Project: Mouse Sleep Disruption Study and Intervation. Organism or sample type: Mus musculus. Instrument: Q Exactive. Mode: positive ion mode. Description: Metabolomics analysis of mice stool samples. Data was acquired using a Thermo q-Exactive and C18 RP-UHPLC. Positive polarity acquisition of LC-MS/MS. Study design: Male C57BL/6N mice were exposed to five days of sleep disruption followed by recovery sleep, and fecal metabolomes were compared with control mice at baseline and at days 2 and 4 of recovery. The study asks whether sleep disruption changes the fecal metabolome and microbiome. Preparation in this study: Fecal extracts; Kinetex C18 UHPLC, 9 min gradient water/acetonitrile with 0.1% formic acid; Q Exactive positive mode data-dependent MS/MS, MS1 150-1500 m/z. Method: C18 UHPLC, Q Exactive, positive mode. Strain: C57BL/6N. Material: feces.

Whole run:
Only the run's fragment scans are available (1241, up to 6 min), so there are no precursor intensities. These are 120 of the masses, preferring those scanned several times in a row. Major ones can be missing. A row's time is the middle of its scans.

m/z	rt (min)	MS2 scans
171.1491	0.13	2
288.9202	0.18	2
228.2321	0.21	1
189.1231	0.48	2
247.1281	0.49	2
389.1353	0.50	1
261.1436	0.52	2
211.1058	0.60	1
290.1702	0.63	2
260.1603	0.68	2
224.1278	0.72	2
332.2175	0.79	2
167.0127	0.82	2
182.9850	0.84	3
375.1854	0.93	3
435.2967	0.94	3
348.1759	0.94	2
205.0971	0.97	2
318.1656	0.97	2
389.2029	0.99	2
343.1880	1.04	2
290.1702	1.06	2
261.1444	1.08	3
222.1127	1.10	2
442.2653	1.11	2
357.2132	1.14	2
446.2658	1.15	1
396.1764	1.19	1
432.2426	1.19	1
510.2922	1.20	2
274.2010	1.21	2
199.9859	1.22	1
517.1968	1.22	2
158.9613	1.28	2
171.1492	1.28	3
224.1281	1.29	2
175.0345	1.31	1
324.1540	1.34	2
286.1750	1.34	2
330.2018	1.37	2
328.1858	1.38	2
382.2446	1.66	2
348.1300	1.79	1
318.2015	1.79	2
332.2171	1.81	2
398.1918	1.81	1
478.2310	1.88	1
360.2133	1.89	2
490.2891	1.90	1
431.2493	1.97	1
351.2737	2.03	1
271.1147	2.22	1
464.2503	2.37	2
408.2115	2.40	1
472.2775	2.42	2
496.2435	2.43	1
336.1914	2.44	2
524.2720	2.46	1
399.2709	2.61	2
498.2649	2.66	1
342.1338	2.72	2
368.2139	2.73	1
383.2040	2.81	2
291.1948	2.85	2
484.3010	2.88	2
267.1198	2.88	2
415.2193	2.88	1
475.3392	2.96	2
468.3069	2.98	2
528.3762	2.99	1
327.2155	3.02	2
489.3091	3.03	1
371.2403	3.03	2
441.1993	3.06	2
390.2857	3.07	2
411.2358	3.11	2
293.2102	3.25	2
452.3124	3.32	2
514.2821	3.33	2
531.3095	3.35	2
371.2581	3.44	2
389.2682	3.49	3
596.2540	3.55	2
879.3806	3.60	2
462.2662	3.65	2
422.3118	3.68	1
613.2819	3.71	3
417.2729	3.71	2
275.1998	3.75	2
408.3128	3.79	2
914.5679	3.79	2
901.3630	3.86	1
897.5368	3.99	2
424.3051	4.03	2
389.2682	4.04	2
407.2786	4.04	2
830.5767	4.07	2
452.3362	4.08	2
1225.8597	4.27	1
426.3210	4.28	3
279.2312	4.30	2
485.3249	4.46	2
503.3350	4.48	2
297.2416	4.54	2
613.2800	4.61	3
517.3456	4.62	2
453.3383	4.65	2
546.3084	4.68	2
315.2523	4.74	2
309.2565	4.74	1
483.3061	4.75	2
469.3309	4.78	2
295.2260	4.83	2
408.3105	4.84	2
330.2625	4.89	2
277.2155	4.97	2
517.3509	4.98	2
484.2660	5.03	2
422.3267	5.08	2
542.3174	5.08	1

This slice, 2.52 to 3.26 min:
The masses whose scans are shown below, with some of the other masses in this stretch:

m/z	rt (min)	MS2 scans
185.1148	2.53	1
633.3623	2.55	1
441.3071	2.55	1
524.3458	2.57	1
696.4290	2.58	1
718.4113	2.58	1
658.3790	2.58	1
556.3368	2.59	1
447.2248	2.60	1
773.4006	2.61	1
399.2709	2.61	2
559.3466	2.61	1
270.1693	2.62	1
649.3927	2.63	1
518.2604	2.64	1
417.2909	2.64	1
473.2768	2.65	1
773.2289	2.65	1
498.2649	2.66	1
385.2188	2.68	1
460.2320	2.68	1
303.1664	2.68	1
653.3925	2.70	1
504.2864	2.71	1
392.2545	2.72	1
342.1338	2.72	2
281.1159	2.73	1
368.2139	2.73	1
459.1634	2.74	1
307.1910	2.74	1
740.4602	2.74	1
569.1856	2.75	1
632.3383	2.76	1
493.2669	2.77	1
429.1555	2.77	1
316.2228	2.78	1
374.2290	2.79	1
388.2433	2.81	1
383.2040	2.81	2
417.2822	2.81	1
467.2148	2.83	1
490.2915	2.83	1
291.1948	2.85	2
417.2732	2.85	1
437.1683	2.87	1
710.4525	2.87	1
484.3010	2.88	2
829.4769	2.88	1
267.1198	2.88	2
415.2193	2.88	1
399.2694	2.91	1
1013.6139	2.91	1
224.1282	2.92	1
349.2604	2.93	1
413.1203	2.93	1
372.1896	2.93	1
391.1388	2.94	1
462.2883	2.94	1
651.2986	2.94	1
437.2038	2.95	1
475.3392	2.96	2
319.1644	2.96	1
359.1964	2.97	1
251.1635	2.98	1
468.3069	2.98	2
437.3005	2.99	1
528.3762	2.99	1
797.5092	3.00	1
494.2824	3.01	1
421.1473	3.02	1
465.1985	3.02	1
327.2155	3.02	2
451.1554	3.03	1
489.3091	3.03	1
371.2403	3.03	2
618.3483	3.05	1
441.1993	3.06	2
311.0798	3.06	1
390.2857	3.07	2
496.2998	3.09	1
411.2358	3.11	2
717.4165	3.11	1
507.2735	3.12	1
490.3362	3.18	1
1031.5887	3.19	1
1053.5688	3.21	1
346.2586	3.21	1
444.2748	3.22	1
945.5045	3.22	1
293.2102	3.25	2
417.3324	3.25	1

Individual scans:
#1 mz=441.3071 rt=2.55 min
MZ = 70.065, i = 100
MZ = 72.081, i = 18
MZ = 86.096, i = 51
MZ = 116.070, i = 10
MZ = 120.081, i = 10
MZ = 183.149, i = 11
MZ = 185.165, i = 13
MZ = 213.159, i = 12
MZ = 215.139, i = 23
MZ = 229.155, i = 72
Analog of diprotin A (CCC(C)C(N)C(=O)N1CCCC1C(=O)NC(C(=O)O)C(C)CC); mass difference +99.0684, +C5H9NO. Formula C22H40N4O5, [M+H]+. The link is tentative.
Annotated peaks: m/z 229.155 C11H21N2O3+ | m/z 215.139 C10H19N2O3+ | m/z 185.165 C10H21N2O+ | m/z 183.149 C10H19N2O+ | m/z 116.070 C5H10NO2+ | m/z 86.096 C5H12N+ | m/z 72.081 C4H10N+ | m/z 70.065 C4H8N+

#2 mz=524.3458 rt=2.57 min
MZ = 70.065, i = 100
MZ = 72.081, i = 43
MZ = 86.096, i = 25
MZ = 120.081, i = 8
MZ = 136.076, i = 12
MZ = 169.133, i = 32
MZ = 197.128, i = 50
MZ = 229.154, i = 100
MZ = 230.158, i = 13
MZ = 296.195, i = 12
Ion C26H46N5O6+, likely [M+H]+ of C26H45N5O6; structure open.
Annotated peaks: m/z 229.154 C11H21N2O3+ | m/z 197.128 C10H17N2O2+ | m/z 169.133 C9H17N2O+ | m/z 136.076 C8H10NO+ | m/z 120.081 C8H10N+ | m/z 86.096 C5H12N+ | m/z 72.081 C4H10N+ | m/z 70.065 C4H8N+

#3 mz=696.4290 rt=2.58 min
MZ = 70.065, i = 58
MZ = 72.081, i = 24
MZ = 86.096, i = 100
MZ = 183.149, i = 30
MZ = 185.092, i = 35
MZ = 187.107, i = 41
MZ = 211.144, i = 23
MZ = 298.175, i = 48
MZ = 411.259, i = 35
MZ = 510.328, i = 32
Ion C33H58N7O9+, likely [M+H]+ of C33H57N7O9; structure open. Likely class: Polypeptides.
Annotated peaks: m/z 510.328 C25H44N5O6+ | m/z 298.175 C14H24N3O4+ | m/z 211.144 C11H19N2O2+ | m/z 187.107 C8H15N2O3+ | m/z 185.092 C8H13N2O3+ | m/z 183.149 C10H19N2O+ | m/z 86.096 C5H12N+ | m/z 72.081 C4H10N+ | m/z 70.065 C4H8N+

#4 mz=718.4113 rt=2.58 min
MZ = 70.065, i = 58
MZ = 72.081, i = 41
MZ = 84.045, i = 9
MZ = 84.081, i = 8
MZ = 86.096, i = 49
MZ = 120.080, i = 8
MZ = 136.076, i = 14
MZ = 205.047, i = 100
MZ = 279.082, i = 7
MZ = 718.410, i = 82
Elutes with scan 3, and the two masses fit one molecule, C33H57N7O9, as [M+H]+ there and [M+Na]+ here. The ion is then C33H57N7NaO9+.
Annotated peaks: m/z 718.410 C33H57N7NaO9+ precursor | m/z 136.076 C8H10NO+ | m/z 120.080 C8H10N+ | m/z 86.096 C5H12N+ | m/z 84.081 C5H10N+ | m/z 84.045 C4H6NO+ | m/z 72.081 C4H10N+ | m/z 70.065 C4H8N+

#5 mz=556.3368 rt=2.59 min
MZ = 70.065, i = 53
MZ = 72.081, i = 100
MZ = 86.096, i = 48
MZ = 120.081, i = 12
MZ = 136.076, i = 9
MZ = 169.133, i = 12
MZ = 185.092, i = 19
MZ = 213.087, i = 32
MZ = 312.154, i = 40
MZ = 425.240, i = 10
Ion C26H46N5O8+, likely [M+H]+ of C26H45N5O8; structure open.
Annotated peaks: m/z 425.240 C20H33N4O6+ | m/z 312.154 C14H22N3O5+ | m/z 213.087 C9H13N2O4+ | m/z 185.092 C8H13N2O3+ | m/z 169.133 C9H17N2O+ | m/z 136.076 C8H10NO+ | m/z 120.081 C8H10N+ | m/z 86.096 C5H12N+ | m/z 72.081 C4H10N+ | m/z 70.065 C4H8N+

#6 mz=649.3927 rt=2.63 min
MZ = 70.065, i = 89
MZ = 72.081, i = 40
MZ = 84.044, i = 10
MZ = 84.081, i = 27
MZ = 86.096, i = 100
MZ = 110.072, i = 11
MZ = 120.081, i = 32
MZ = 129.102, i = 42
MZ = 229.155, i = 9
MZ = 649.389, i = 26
Low-mass fragments fit 120.081 C8H10N+, 86.096 C5H12N+, 84.081 C5H10N+, 84.044 C4H6NO+, 72.081 C4H10N+, 70.065 C4H8N+. Possible markers: 120.081 (phenylalanine immonium), 86.096 (leucine or isoleucine immonium), 84.081 (lysine or pipecolate immonium). No formula scored well. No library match.

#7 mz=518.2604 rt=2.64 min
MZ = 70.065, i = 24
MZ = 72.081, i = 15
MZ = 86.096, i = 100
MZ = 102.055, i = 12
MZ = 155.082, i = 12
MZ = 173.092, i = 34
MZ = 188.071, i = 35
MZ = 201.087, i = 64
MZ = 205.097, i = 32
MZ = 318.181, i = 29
Ion C25H36N5O7+, likely [M+H]+ of C25H35N5O7; structure open.
Annotated peaks: m/z 318.181 C17H24N3O3+ | m/z 205.097 C11H13N2O2+ | m/z 201.087 C8H13N2O4+ | m/z 188.071 C11H10NO2+ | m/z 173.092 C7H13N2O3+ | m/z 155.082 C7H11N2O2+ | m/z 102.055 C4H8NO2+ | m/z 86.096 C5H12N+ | m/z 72.081 C4H10N+ | m/z 70.065 C4H8N+

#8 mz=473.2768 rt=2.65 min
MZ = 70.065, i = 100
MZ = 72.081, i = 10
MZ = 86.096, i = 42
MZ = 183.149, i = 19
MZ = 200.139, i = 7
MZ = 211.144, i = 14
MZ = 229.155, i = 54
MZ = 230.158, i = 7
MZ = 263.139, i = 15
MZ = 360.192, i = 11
Ion C25H37N4O5+, likely [M+H]+ of C25H36N4O5; structure open. Likely class: Polypeptides. A better scan would help confirm this.
Chance of each structure for C25H36N4O5 [M+H]+: CCC(C)C(NC(=O)C1CCCN1C(=O)C(Cc1ccccc1)NC(=O)C1CCCN1)C(=O)O (in silico) 13% | CC(C)CC(NC(=O)C1CCCN1C(=O)C(Cc1ccccc1)NC(=O)C1CCCN1)C(=O)O (in silico) 4% | not listed 83%
Annotated peaks: m/z 360.192 C19H26N3O4+ | m/z 263.139 C14H19N2O3+ | m/z 229.155 C11H21N2O3+ | m/z 211.144 C11H19N2O2+ | m/z 200.139 C9H18N3O2+ | m/z 183.149 C10H19N2O+ | m/z 86.096 C5H12N+ | m/z 72.081 C4H10N+ | m/z 70.065 C4H8N+

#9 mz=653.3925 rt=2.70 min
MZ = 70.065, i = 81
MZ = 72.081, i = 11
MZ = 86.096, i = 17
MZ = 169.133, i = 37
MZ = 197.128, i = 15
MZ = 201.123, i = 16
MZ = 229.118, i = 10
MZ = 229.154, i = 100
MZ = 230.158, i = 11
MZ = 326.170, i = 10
Low-mass fragments fit 86.096 C5H12N+, 72.081 C4H10N+, 70.065 C4H8N+. Possible markers: 86.096 (leucine or isoleucine immonium), 70.065 (proline immonium). No formula scored well. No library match.

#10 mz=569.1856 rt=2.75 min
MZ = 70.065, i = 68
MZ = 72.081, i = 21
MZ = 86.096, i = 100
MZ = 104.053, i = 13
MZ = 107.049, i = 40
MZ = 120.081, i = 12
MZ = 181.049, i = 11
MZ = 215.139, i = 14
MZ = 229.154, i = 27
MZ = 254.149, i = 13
Low-mass fragments fit 120.081 C8H10N+, 86.096 C5H12N+, 72.081 C4H10N+, 70.065 C4H8N+. Possible markers: 86.096 (leucine or isoleucine immonium), 70.065 (proline immonium). No formula scored well. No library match.

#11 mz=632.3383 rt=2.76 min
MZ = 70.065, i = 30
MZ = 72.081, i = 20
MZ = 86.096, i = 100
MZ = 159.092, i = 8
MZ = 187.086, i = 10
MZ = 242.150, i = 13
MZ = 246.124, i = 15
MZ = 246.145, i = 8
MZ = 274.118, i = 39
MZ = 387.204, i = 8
Low-mass fragments fit 159.092 C10H11N2+, 86.096 C5H12N+, 72.081 C4H10N+, 70.065 C4H8N+. Possible markers: 86.096 (leucine or isoleucine immonium), 70.065 (proline immonium). No formula scored well. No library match.

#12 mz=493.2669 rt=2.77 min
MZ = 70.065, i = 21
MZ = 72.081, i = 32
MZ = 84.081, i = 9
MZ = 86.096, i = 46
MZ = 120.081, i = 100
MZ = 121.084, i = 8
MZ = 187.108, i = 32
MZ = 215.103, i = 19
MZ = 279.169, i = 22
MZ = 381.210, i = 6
Ion C24H37N4O7+, likely [M+H]+ of C24H36N4O7; structure open. Likely class: Polypeptides.
Annotated peaks: m/z 279.169 C15H23N2O3+ | m/z 215.103 C9H15N2O4+ | m/z 187.108 C8H15N2O3+ | m/z 120.081 C8H10N+ | m/z 86.096 C5H12N+ | m/z 84.081 C5H10N+ | m/z 72.081 C4H10N+ | m/z 70.065 C4H8N+

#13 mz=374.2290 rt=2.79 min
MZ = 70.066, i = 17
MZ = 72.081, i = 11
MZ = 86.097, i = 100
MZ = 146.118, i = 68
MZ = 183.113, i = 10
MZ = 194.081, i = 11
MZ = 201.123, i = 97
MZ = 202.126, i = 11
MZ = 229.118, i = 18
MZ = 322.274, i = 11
Ion C17H32N3O6+, likely [M+H]+ of C17H31N3O6; structure open. Likely class: Polypeptides.
Annotated peaks: m/z 229.118 C10H17N2O4+ | m/z 201.123 C9H17N2O3+ | m/z 194.081 C10H12NO3+ | m/z 183.113 C9H15N2O2+ | m/z 146.118 C7H16NO2+ | m/z 86.097 C5H12N+ | m/z 72.081 C4H10N+ | m/z 70.066 C4H8N+

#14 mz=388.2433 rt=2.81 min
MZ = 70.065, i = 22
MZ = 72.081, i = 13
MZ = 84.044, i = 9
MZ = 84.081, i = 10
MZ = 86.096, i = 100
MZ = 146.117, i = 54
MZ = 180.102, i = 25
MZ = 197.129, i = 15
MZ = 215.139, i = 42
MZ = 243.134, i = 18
Ion C18H34N3O6+, likely [M+H]+ of C18H33N3O6; structure open. Likely class: Polypeptides.
Annotated peaks: m/z 243.134 C11H19N2O4+ | m/z 215.139 C10H19N2O3+ | m/z 197.129 C10H17N2O2+ | m/z 180.102 C10H14NO2+ | m/z 146.117 C7H16NO2+ | m/z 86.096 C5H12N+ | m/z 84.081 C5H10N+ | m/z 84.044 C4H6NO+ | m/z 72.081 C4H10N+ | m/z 70.065 C4H8N+

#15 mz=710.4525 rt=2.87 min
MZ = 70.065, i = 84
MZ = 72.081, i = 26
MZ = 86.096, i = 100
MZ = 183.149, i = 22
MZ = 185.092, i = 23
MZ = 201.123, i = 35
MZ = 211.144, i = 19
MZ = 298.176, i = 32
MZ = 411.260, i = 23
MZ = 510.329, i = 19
Low-mass fragments fit 86.096 C5H12N+, 72.081 C4H10N+, 70.065 C4H8N+. Possible markers: 86.096 (leucine or isoleucine immonium), 70.065 (proline immonium). No formula scored well. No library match.

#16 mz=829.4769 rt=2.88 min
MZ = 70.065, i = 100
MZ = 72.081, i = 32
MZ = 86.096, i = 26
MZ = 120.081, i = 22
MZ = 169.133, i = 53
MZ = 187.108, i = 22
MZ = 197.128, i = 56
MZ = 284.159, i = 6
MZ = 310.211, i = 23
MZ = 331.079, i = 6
Ion formula probably C41H65N8O10+.
Annotated peaks: m/z 331.079 C13H11N6O5+ | m/z 284.159 C13H22N3O4+ | m/z 197.128 C10H17N2O2+ | m/z 187.108 C8H15N2O3+ | m/z 169.133 C9H17N2O+ | m/z 120.081 C8H10N+ | m/z 86.096 C5H12N+ | m/z 72.081 C4H10N+ | m/z 70.065 C4H8N+

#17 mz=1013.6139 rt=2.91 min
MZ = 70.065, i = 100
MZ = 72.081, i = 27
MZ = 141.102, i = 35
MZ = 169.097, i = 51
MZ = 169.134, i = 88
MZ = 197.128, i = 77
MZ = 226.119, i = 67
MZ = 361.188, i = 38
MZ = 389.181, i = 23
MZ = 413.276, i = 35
Low-mass fragments fit 169.134 C9H17N2O+, 72.081 C4H10N+, 70.065 C4H8N+. Possible markers: 70.065 (proline immonium). No formula scored well. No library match.

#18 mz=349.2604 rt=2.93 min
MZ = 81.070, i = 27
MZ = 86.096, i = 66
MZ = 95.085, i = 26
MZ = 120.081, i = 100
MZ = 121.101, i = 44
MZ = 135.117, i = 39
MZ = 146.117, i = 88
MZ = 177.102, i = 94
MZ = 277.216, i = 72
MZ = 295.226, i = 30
Low-mass fragments fit 135.117 C10H15+, 121.101 C9H13+, 120.081 C8H10N+, 95.085 C7H11+, 86.096 C5H12N+, 81.070 C6H9+. Possible markers: 120.081 (phenylalanine immonium), 86.096 (leucine or isoleucine immonium). No formula scored well. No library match.

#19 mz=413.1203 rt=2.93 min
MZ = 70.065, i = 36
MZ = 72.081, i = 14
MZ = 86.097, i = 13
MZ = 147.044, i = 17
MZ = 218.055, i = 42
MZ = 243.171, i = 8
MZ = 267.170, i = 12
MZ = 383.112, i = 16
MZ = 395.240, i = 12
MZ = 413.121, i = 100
Low-mass fragments fit 86.097 C5H12N+, 72.081 C4H10N+, 70.065 C4H8N+. Possible markers: 86.097 (leucine or isoleucine immonium), 70.065 (proline immonium). No formula scored well. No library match.

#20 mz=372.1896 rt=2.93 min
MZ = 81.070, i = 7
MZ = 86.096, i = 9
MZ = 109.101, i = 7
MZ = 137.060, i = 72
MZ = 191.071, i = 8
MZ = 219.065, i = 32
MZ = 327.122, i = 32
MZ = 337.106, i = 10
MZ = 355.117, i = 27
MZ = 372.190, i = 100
Ion C18H27N3NaO4+, likely [M+Na]+ of C18H27N3O4; structure open. This ion alone may not settle the call.
Annotated peaks: m/z 372.190 C18H27N3NaO4+ precursor | m/z 219.065 C12H11O4+ | m/z 191.071 C11H11O3+ | m/z 137.060 C8H9O2+ | m/z 109.101 C8H13+ | m/z 86.096 C5H12N+ | m/z 81.070 C6H9+

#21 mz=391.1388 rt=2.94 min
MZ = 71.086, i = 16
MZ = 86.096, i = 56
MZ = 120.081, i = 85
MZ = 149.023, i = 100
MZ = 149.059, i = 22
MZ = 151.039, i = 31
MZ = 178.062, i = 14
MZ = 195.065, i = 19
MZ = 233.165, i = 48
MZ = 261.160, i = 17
Low-mass fragments fit 120.081 C8H10N+, 86.096 C5H12N+, 71.086 C5H11+. Possible markers: 120.081 (phenylalanine immonium), 86.096 (leucine or isoleucine immonium). No formula scored well. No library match.

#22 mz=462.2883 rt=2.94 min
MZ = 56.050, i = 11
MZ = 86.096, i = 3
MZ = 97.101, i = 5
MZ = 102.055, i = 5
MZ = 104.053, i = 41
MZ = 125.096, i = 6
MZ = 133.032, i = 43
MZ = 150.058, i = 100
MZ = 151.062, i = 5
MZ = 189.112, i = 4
Ion formula probably C23H44NO6S+.
Annotated peaks: m/z 189.112 C9H17O4+ | m/z 150.058 C5H12NO2S+ | m/z 133.032 C5H9O2S+ | m/z 125.096 C8H13O+ | m/z 104.053 C4H10NS+ | m/z 102.055 C4H8NO2+ | m/z 97.101 C7H13+ | m/z 56.050 C3H6N+

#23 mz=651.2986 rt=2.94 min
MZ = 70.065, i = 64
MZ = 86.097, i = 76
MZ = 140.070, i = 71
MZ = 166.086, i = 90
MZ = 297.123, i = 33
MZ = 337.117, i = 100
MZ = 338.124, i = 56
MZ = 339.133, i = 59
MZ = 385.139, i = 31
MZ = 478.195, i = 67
Ion C34H43N4O9+, likely [M+H]+ of C34H42N4O9; structure open. A better scan would help confirm this.
Annotated peaks: m/z 478.195 C26H28N3O6+ | m/z 385.139 C20H21N2O6+ | m/z 339.133 C19H19N2O4+ | m/z 338.124 C16H20NO7+ | m/z 337.117 C19H17N2O4+ | m/z 297.123 C17H17N2O3+ | m/z 166.086 C9H12NO2+ | m/z 140.070 C7H10NO2+ | m/z 86.097 C5H12N+ | m/z 70.065 C4H8N+

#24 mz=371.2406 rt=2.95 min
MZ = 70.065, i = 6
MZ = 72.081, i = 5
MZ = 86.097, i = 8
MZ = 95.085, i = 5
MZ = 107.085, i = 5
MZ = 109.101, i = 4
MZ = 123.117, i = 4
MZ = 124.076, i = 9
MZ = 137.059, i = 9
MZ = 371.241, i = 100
Low-mass fragments fit 124.076 C7H10NO+, 123.117 C9H15+, 109.101 C8H13+, 107.085 C8H11+, 95.085 C7H11+, 86.097 C5H12N+, 72.081 C4H10N+, 70.065 C4H8N+. Possible markers: 86.097 (leucine or isoleucine immonium), 70.065 (proline immonium). No formula scored well. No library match.

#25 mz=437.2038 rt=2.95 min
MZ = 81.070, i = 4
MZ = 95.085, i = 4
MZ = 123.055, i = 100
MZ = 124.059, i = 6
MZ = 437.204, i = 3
Ion C23H30N2NaO5+, likely [M+Na]+ of C23H30N2O5; structure open. Likely class: Phenols. This ion alone may not settle the call.
Annotated peaks: m/z 437.204 C23H30N2NaO5+ precursor | m/z 123.055 C6H7N2O+

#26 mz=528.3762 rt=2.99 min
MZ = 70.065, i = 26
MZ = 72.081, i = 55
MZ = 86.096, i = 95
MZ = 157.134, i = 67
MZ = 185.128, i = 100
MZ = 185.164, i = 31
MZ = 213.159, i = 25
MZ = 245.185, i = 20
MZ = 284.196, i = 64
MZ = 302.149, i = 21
Ion C26H50N5O6+, likely [M+H]+ of C26H49N5O6; structure open. Likely class: Carboxylic acids and derivatives.
Annotated peaks: m/z 284.196 C14H26N3O3+ | m/z 245.185 C12H25N2O3+ | m/z 213.159 C11H21N2O2+ | m/z 185.164 C10H21N2O+ | m/z 185.128 C9H17N2O2+ | m/z 157.134 C8H17N2O+ | m/z 86.096 C5H12N+ | m/z 72.081 C4H10N+ | m/z 70.065 C4H8N+

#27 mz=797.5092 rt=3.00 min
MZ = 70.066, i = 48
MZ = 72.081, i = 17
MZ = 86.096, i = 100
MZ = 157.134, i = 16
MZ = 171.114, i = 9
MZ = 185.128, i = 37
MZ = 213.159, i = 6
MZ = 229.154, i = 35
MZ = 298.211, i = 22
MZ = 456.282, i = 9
Ion C38H69N8O10+, likely [M+H]+ of C38H68N8O10; structure open.
Annotated peaks: m/z 229.154 C11H21N2O3+ | m/z 213.159 C11H21N2O2+ | m/z 185.128 C9H17N2O2+ | m/z 171.114 C8H15N2O2+ | m/z 157.134 C8H17N2O+ | m/z 86.096 C5H12N+ | m/z 72.081 C4H10N+ | m/z 70.066 C4H8N+

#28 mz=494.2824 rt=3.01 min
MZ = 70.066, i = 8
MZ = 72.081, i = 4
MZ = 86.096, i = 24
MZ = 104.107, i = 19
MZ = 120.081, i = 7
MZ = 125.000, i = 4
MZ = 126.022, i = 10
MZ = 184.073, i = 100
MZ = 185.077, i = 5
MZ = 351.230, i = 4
Low-mass fragments fit 120.081 C8H10N+, 104.107 C5H14NO+, 86.096 C5H12N+, 70.066 C4H8N+. Possible markers: 104.107 (choline). No formula scored well. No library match.

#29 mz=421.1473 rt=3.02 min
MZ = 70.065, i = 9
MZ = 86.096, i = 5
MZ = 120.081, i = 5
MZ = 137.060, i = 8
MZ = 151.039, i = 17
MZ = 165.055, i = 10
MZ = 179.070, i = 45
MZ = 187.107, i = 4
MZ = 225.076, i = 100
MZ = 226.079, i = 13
The ion is C21H25O9+.
Annotated peaks: m/z 225.076 C11H13O5+ | m/z 179.070 C10H11O3+ | m/z 165.055 C9H9O3+ | m/z 151.039 C8H7O3+ | m/z 137.060 C8H9O2+

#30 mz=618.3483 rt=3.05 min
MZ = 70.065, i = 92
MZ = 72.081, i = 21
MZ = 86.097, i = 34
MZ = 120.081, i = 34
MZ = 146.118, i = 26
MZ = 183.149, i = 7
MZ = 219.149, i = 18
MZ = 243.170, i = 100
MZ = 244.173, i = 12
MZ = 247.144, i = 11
Ion C31H48N5O8+, likely [M+H]+ of C31H47N5O8; structure open. Likely class: Polypeptides. A better scan would help confirm this.
Chance of each structure for C31H47N5O8 [M+H]+: CCC(C)C(NC(=O)C(N)CCC(=O)O)C(=O)NC(CC(C)C)C(=O)N1CCCC1C(=O)NC(Cc1ccccc1)C(=O)O (in silico) 6% | CCC(C)C(NC(=O)C(N)CCC(=O)O)C(=O)NC(C(=O)N1CCCC1C(=O)NC(Cc1ccccc1)C(=O)O)C(C)CC (in silico) 5% | not listed 89%
Annotated peaks: m/z 247.144 C14H19N2O2+ | m/z 243.170 C12H23N2O3+ | m/z 219.149 C13H19N2O+ | m/z 183.149 C10H19N2O+ | m/z 146.118 C7H16NO2+ | m/z 120.081 C8H10N+ | m/z 86.097 C5H12N+ | m/z 72.081 C4H10N+ | m/z 70.065 C4H8N+

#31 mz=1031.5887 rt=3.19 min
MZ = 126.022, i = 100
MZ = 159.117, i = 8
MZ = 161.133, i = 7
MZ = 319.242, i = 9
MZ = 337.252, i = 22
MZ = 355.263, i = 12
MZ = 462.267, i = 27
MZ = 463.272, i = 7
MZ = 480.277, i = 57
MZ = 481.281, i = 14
The ion is C52H91N2O14S2+. Likely class: Steroids and steroid derivatives.
Annotated peaks: m/z 462.267 C26H40NO4S+ | m/z 355.263 C24H35O2+ | m/z 161.133 C12H17+ | m/z 159.117 C12H15+ | m/z 126.022 C2H8NO3S+

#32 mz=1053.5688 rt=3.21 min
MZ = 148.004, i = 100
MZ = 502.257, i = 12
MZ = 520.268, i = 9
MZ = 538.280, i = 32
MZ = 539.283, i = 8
The ion is C52H90N2NaO14S2+. Likely class: Steroids and steroid derivatives.
Chance of each structure for C26H45NO7S [2M+Na]+: taurohyocholic acid, CC(CCC(=O)NCCS(=O)(=O)O)C1CCC2C3C(O)C(O)C4CC(O)CCC4(C)C3CCC12C 13% | Taurocholic acid, CC(CCC(=O)NCCS(=O)(=O)O)C1CCC2C3C(O)CC4CC(O)CCC4(C)C3CC(O)C12C 7% | not listed 80%

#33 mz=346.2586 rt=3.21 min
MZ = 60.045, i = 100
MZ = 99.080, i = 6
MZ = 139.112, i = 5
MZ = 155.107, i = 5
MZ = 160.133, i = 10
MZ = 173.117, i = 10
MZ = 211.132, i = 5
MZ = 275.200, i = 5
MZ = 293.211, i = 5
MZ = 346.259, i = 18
Ion formula probably C18H36NO5+. A better scan would help confirm this.
Annotated peaks: m/z 346.259 C18H36NO5+ precursor | m/z 293.211 C18H29O3+ (loss of 2 H2O + NH3) | m/z 275.200 C18H27O2+ | m/z 173.117 C9H17O3+ | m/z 160.133 C8H18NO2+ | m/z 155.107 C9H15O2+ | m/z 139.112 C9H15O+ | m/z 99.080 C6H11O+ | m/z 60.045 C2H6NO+

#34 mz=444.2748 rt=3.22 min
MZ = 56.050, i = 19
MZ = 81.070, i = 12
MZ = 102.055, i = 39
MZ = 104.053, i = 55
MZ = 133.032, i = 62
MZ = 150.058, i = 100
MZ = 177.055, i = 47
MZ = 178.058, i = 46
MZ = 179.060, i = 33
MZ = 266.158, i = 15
Low-mass fragments fit 102.055 C4H8NO2+, 81.070 C6H9+, 56.050 C3H6N+. No formula scored well. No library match.

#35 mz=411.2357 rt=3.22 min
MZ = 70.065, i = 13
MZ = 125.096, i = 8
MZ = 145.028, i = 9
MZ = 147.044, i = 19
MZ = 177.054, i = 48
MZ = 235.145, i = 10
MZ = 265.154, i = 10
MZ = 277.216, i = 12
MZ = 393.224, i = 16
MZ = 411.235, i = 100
Losses from the precursor: H2O to 393.224. Low-mass fragments fit 70.065 C4H8N+. Possible markers: 70.065 (proline immonium). No formula scored well. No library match.

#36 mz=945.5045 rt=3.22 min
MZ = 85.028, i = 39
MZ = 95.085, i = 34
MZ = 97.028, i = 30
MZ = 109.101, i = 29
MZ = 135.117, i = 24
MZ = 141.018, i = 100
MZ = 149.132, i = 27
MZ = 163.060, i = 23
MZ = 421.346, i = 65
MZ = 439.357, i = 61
Ion C47H77O19+, likely [M+H]+ of C47H76O19; structure open.
Chance of each structure for C47H76O19 [M+H]+: Kudzusaponin SA2, CC1(C)CC2C3=CCC4C5(C)CCC(OC6OC(C(=O)O)C(O)C(O)C6OC6OC(CO)C(O)C(O)C6O)C(C)(CO)C5CCC4(C)C3(C)CCC2(C)C(OC2OCC(O)C(O)C2O)C1O 15% | not listed 85%
Annotated peaks: m/z 439.357 C30H47O2+ | m/z 421.346 C30H45O+ | m/z 163.060 C6H11O5+ | m/z 149.132 C11H17+ | m/z 141.018 C6H5O4+ | m/z 135.117 C10H15+ | m/z 109.101 C8H13+ | m/z 97.028 C5H5O2+ | m/z 95.085 C7H11+ | m/z 85.028 C4H5O2+

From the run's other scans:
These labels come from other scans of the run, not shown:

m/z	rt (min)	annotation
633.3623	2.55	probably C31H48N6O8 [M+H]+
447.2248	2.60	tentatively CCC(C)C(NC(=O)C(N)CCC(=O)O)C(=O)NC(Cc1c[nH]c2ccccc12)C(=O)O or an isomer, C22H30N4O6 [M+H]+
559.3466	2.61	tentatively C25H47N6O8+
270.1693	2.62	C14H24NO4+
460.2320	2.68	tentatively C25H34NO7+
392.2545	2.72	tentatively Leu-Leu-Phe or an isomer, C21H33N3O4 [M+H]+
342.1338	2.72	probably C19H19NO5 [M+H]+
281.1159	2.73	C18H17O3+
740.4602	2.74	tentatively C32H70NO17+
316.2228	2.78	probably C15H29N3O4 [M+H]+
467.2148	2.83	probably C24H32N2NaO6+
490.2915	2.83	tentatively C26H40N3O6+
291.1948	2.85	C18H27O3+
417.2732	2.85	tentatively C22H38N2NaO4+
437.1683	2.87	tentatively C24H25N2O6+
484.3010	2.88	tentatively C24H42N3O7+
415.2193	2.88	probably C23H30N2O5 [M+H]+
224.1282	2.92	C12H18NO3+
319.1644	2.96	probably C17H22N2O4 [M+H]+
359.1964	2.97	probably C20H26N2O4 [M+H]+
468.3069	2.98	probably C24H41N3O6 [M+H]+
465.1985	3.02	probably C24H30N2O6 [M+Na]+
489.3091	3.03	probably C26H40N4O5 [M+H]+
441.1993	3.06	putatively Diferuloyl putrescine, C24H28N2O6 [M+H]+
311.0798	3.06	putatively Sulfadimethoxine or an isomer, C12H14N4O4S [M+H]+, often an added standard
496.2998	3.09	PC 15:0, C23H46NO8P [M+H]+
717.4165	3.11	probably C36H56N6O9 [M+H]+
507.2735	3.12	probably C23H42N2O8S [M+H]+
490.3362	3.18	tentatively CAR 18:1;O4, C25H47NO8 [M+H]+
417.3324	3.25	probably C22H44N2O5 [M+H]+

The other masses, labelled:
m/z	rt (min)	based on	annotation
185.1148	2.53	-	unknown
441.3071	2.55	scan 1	probably C22H40N4O5 [M+H]+
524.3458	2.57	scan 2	probably C26H45N5O6 [M+H]+
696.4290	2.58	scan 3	probably C33H57N7O9 [M+H]+
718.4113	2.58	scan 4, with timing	probably [M+Na]+ of the molecule that gives 696.4290 (C33H57N7O9)
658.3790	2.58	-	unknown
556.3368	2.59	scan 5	probably C26H45N5O8 [M+H]+
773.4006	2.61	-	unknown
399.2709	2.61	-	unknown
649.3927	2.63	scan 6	unknown
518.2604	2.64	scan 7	probably C25H35N5O7 [M+H]+
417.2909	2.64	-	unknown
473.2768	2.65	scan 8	probably C25H36N4O5 [M+H]+
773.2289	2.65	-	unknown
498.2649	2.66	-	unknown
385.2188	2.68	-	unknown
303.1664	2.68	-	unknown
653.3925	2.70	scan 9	unknown
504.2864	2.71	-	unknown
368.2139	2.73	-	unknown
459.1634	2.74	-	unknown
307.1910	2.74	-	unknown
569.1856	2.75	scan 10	unknown
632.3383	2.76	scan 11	unknown
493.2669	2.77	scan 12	probably C24H36N4O7 [M+H]+
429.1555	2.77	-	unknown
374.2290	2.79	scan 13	probably C17H31N3O6 [M+H]+
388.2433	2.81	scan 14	probably C18H33N3O6 [M+H]+
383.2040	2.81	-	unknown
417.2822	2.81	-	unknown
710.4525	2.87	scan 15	unknown
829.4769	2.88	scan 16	tentatively C41H65N8O10+
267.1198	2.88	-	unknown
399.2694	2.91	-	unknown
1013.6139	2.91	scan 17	unknown
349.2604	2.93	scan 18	unknown
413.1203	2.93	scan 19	unknown
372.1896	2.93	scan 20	probably C18H27N3O4 [M+Na]+
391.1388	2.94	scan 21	unknown
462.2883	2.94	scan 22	tentatively C23H44NO6S+
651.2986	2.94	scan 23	probably C34H42N4O9 [M+H]+
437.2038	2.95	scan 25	probably C23H30N2O5 [M+Na]+
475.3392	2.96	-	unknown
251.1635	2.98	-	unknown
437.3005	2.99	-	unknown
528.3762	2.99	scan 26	probably C26H49N5O6 [M+H]+
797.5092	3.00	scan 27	probably C38H68N8O10 [M+H]+
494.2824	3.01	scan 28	unknown
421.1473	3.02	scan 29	C21H25O9+
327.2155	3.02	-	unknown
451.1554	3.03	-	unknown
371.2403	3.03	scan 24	unknown
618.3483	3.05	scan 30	probably C31H47N5O8 [M+H]+
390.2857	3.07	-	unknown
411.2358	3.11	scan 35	unknown
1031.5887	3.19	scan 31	C52H91N2O14S2+
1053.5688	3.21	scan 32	C52H90N2NaO14S2+
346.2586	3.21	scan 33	tentatively C18H36NO5+
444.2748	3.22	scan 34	unknown
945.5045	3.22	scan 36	probably C47H76O19 [M+H]+
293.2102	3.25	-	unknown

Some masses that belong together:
- At 2.58 min, 2 masses probably come from one molecule, C33H57N7O9: 696.4290 [M+H]+ and 718.4113 [M+Na]+.